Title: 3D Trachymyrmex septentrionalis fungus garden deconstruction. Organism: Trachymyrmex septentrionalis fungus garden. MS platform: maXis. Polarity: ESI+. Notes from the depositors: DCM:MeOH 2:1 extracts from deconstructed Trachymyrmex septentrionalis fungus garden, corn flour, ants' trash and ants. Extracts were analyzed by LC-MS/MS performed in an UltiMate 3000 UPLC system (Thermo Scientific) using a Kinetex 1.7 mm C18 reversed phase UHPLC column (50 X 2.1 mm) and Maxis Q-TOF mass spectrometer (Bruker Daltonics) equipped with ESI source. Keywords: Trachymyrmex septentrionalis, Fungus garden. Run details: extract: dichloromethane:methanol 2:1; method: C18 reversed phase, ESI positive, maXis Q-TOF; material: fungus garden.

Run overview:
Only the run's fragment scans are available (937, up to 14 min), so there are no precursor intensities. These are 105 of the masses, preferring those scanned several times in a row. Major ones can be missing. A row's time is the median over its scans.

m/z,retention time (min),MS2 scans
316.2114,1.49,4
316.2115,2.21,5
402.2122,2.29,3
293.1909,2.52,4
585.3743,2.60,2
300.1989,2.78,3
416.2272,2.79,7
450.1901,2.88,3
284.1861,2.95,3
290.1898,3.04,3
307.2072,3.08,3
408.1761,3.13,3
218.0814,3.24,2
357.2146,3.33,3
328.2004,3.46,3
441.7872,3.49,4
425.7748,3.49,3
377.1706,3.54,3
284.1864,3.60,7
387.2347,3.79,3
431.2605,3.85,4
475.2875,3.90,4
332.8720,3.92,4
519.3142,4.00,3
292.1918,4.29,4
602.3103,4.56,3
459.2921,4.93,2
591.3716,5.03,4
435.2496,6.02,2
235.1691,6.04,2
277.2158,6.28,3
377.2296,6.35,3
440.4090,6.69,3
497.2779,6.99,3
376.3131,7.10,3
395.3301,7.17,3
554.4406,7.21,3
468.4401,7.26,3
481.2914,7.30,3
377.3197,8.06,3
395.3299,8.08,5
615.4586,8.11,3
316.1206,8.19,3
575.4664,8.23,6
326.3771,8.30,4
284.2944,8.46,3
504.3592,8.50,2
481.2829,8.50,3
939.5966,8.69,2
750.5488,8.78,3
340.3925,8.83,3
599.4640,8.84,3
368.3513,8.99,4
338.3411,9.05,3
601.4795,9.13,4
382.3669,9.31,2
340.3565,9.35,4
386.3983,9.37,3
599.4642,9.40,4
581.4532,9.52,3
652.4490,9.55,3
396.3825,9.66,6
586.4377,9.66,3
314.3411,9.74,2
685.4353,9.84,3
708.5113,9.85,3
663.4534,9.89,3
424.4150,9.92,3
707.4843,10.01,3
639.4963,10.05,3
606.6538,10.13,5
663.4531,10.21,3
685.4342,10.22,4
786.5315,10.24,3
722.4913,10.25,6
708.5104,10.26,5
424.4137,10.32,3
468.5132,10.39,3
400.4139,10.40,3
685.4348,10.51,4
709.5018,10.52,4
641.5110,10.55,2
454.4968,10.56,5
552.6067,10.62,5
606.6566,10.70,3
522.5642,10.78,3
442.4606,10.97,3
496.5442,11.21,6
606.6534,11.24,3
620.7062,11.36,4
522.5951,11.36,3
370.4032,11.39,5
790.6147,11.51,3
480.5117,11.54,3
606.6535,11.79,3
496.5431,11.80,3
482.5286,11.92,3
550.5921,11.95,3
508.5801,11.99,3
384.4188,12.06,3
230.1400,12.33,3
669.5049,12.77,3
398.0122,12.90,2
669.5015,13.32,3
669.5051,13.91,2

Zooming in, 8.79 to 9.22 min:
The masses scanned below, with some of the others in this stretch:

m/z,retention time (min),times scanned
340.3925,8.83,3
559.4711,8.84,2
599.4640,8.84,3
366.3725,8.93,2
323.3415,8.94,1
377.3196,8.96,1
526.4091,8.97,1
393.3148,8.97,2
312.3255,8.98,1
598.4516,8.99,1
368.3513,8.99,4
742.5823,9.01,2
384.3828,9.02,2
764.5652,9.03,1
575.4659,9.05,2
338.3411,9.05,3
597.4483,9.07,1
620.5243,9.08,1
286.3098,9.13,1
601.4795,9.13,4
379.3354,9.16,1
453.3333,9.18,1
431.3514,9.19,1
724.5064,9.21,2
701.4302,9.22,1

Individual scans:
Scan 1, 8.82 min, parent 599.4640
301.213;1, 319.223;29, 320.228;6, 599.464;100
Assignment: Ion formula probably C36H64NaO5+. This ion alone may not settle the call.

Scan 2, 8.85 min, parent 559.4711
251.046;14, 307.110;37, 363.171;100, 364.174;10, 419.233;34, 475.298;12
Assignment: Ion formula probably C36H63O4+. A better scan would help confirm this. Some main peaks are unassigned, so the spectrum may be mixed.

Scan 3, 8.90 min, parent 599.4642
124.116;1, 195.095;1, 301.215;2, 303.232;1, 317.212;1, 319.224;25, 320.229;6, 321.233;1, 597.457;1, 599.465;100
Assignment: C36H64NaO5+; most likely C36H64O5 as [M+Na]+. No structure assigned. Confidence 0.75.
Fragment ions:
m/z 599.465 C36H64NaO5+ (precursor)
m/z 319.224 C18H32NaO3+
m/z 301.215 C18H30NaO2+

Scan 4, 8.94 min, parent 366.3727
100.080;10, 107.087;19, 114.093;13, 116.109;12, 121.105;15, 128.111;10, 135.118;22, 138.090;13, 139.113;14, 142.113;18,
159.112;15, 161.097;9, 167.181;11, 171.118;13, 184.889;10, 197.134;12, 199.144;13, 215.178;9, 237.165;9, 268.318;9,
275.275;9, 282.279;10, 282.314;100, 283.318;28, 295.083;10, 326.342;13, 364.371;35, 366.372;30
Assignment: Ion formula probably C24H48NO+.

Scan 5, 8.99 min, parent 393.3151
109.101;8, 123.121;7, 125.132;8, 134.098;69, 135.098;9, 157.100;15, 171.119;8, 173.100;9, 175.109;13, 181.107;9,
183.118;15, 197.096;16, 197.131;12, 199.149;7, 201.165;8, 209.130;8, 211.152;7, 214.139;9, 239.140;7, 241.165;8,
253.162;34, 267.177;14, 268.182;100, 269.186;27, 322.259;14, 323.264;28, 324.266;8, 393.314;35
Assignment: Ion formula probably C28H41O+. Some main peaks are unassigned, so the spectrum may be mixed.

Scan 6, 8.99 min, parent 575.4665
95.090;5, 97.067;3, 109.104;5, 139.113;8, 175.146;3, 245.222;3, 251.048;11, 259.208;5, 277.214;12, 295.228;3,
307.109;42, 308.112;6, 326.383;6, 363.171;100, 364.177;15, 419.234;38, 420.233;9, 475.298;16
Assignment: Ion formula probably C36H63O5+. A better scan would help confirm this. Some main peaks are unassigned, so the spectrum may be mixed.

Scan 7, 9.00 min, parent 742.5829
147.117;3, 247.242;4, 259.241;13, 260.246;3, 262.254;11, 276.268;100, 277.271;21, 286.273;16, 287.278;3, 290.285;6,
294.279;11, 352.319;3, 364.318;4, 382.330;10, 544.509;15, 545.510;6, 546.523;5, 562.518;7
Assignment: Lipid HexCer 36:2;O3 (C42H79NO9, [M+H]+); chains and positions are not fixed. Confidence 0.96.
Fragment ions:
m/z 562.518 C36H68NO3+
m/z 544.509 C36H66NO2+
m/z 382.330 C23H44NO3+
m/z 294.279 C19H36NO+
m/z 290.285 C20H36N+
m/z 286.273 C17H36NO2+
m/z 276.268 C19H34N+
m/z 262.254 C18H32N+
m/z 259.241 C19H31+

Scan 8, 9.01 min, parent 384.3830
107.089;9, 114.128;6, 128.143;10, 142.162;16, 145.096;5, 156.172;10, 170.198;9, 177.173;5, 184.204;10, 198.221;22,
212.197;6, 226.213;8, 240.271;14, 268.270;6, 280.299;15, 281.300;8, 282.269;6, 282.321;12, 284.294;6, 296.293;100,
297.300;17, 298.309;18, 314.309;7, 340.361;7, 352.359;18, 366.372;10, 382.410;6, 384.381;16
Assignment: Ion formula probably C24H50NO2+. A better scan would help confirm this.

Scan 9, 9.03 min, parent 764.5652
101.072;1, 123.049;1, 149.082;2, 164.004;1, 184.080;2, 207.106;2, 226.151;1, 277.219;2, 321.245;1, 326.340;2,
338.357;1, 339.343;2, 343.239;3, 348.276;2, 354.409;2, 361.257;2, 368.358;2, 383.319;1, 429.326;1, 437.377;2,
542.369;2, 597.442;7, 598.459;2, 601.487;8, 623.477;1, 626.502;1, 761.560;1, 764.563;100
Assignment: Elutes with scan 7, and the two masses fit one molecule, C42H79NO9, as [M+H]+ there and [M+Na]+ here. That would make the ion C42H79NNaO9+.
Fragment ions:
m/z 764.563 C42H79NNaO9+ (precursor)
m/z 437.377 C29H50NaO+
m/z 429.326 C25H44NNaO3+•
m/z 354.409 C24H52N+
m/z 348.276 C18H38NO5+
m/z 321.245 C20H33O3+
m/z 207.106 C15H13N+•
m/z 149.082 C6H13O4+

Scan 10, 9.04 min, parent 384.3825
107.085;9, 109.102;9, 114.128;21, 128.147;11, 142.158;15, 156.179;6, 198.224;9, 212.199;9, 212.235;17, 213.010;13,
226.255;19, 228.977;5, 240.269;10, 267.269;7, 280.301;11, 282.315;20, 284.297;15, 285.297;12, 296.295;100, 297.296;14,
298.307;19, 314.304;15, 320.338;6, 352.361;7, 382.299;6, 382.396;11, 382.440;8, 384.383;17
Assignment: Ion formula probably C24H50NO2+. Confidence 0.87.
Fragment ions:
m/z 384.383 C24H50NO2+ (precursor)
m/z 352.361 C23H46NO+
m/z 296.295 C19H38NO+
m/z 284.297 C18H38NO+
m/z 282.315 C19H40N+
m/z 280.301 C19H38N+
m/z 267.269 C18H35O+
m/z 240.269 C16H34N+
m/z 226.255 C15H32N+
m/z 198.224 C13H28N+
m/z 114.128 C7H16N+
m/z 109.102 C8H13+

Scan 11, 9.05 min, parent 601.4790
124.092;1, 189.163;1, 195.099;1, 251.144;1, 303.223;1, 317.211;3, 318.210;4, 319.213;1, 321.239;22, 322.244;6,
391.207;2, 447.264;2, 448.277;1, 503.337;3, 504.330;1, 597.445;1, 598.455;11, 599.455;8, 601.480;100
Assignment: C36H66NaO5+; most likely C36H66O5 as [M+Na]+. No structure assigned.

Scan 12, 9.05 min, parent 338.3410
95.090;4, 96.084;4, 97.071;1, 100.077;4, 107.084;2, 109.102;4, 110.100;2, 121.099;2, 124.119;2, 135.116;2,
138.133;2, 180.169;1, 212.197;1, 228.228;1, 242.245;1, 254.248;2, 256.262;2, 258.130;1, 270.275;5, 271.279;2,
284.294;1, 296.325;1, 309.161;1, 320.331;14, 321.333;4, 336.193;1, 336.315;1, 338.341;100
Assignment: The ion is C22H44NO+.

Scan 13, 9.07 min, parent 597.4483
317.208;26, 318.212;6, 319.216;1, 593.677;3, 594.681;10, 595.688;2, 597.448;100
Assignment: Ion formula probably C36H62NaO5+. Confidence 0.61.
Fragment ions:
m/z 597.448 C36H62NaO5+ (precursor)
m/z 317.208 C18H30NaO3+

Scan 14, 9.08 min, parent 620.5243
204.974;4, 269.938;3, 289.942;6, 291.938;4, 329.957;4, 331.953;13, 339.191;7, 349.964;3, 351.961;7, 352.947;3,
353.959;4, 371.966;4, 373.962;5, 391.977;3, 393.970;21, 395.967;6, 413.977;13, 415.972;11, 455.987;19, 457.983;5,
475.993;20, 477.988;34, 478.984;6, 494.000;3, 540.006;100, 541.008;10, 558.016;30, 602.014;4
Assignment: Ion formula probably C38H70NO5+. Some main peaks are unassigned, so the spectrum may be mixed.

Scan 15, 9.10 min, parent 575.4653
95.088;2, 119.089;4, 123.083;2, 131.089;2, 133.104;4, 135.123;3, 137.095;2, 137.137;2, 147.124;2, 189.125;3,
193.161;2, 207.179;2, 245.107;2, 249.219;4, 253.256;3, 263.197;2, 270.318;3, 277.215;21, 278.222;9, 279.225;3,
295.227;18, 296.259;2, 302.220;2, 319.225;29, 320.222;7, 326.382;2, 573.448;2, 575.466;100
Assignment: Ion formula probably C36H63O5+. A better scan would help confirm this.

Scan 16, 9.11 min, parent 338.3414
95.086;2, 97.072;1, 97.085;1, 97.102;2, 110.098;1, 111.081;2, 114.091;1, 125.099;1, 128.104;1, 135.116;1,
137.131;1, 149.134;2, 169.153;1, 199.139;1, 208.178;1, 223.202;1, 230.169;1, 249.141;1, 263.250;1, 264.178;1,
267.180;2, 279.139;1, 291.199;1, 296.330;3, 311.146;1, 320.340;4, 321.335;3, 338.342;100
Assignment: The ion is C22H44NO+. A better scan would help confirm this.

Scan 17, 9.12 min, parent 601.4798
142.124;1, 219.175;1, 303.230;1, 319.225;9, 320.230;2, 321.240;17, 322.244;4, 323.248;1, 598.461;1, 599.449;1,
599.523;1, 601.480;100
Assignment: C36H66NaO5+; most likely C36H66O5 as [M+Na]+. No structure assigned. Confidence 0.88. Class: Fatty Acyls.
Fragment ions:
m/z 601.480 C36H66NaO5+ (precursor)
m/z 321.240 C18H34NaO3+
m/z 319.225 C18H32NaO3+
m/z 303.230 C18H32NaO2+
m/z 219.175 C15H23O+
Candidates for C36H66O5 [M+Na]+, with the chance of each:
CCCCCCC(O)CC=CCCCCCCCC(=O)OC(=O)CCCCCCCC=CCC(O)CCCCCC: 23%
CCCCCCC(O)CC=CCCCCCCCC(=O)OC(CC=CCCCCCCCC(=O)O)CCCCCC: 10%
CCCCCCC(CC=CCCCCCCCC(=O)O)OC(CC=CCCCCCCCC(=O)O)CCCCCC: 6%
CCCCCC=CCC(CCCCCCCCC(=O)O)OC(CC=CCCCCC)CCCCCCCCC(=O)O: 5%
10-[(Z)-10-hydroxyoctadec-12-enoyl]oxyoctadec-12-enoic acid, CCCCCC=CCC(O)CCCCCCCCC(=O)OC(CC=CCCCCC)CCCCCCCCC(=O)O: 5%
none of these: 51%

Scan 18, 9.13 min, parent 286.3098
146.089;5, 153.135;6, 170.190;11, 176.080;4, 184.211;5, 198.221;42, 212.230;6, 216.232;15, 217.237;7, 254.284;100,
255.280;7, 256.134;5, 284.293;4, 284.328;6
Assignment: C18H40NO+; most likely C18H39NO as [M+H]+. No structure assigned. A better scan would help confirm this. Confidence 0.91.
Fragment ions:
m/z 254.284 C17H36N+
m/z 216.232 C13H30NO+
m/z 170.190 C11H24N+

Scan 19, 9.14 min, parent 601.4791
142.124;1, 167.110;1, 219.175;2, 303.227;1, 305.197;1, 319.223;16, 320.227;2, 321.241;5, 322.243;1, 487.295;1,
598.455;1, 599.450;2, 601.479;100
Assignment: C36H66NaO5+; most likely C36H66O5 as [M+Na]+. No structure assigned. Confidence 0.85. Class: Fatty Acyls.
Fragment ions:
m/z 601.479 C36H66NaO5+ (precursor)
m/z 321.241 C18H34NaO3+
m/z 319.223 C18H32NaO3+
m/z 219.175 C15H23O+
Candidates for C36H66O5 [M+Na]+, with the chance of each:
CCCCCCC(O)CC=CCCCCCCCC(=O)OC(=O)CCCCCCCC=CCC(O)CCCCCC: 23%
CCCCCCC(O)CC=CCCCCCCCC(=O)OC(CC=CCCCCCCCC(=O)O)CCCCCC: 10%
CCCCCCC(CC=CCCCCCCCC(=O)O)OC(CC=CCCCCCCCC(=O)O)CCCCCC: 6%
CCCCCC=CCC(CCCCCCCCC(=O)O)OC(CC=CCCCCC)CCCCCCCCC(=O)O: 5%
10-[(Z)-10-hydroxyoctadec-12-enoyl]oxyoctadec-12-enoic acid, CCCCCC=CCC(O)CCCCCCCCC(=O)OC(CC=CCCCCC)CCCCCCCCC(=O)O: 5%
none of these: 51%

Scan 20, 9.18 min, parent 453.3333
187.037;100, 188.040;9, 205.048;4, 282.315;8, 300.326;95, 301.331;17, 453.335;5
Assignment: Ion formula probably C28H46NaO3+. A better scan would help confirm this. Some main peaks are unassigned, so the spectrum may be mixed.

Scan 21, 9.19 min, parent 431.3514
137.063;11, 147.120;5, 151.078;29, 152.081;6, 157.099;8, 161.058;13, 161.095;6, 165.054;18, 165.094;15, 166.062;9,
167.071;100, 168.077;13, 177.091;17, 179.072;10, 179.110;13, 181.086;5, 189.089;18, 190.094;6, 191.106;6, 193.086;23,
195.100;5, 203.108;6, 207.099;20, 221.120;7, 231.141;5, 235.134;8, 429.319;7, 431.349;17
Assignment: Ion formula probably C28H47O3+. A better scan would help confirm this.

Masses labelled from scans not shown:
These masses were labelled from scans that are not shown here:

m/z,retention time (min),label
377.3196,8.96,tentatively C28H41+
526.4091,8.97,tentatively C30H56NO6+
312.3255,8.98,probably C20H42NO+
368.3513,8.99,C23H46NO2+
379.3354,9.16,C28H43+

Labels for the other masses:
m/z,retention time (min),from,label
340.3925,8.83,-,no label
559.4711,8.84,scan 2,tentatively C36H63O4+ (the spectrum may be mixed)
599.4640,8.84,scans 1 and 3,probably C36H64O5 [M+Na]+
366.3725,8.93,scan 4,tentatively C24H48NO+
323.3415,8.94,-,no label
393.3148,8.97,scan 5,tentatively C28H41O+ (the spectrum may be mixed)
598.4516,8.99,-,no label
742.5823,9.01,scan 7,"HexCer 36:2;O3, C42H79NO9 [M+H]+"
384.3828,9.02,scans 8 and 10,tentatively C24H50NO2+
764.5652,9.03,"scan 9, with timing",probably [M+Na]+ of the molecule that gives 742.5823 (HexCer 36:2;O3)
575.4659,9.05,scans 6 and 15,tentatively C36H63O5+ (the spectrum may be mixed)
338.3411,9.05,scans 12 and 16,probably C22H44NO+
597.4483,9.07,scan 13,tentatively C36H62NaO5+
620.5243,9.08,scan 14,tentatively C38H70NO5+ (the spectrum may be mixed)
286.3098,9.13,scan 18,probably C18H39NO [M+H]+
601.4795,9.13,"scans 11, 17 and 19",probably C36H66O5 [M+Na]+
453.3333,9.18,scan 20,tentatively C28H46NaO3+ (the spectrum may be mixed)
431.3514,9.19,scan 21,tentatively C28H47O3+
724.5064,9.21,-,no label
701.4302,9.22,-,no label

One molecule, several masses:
- At 9.01 min, 2 masses probably come from one molecule, HexCer 36:2;O3 (C42H79NO9): 742.5823 [M+H]+ and 764.5652 [M+Na]+.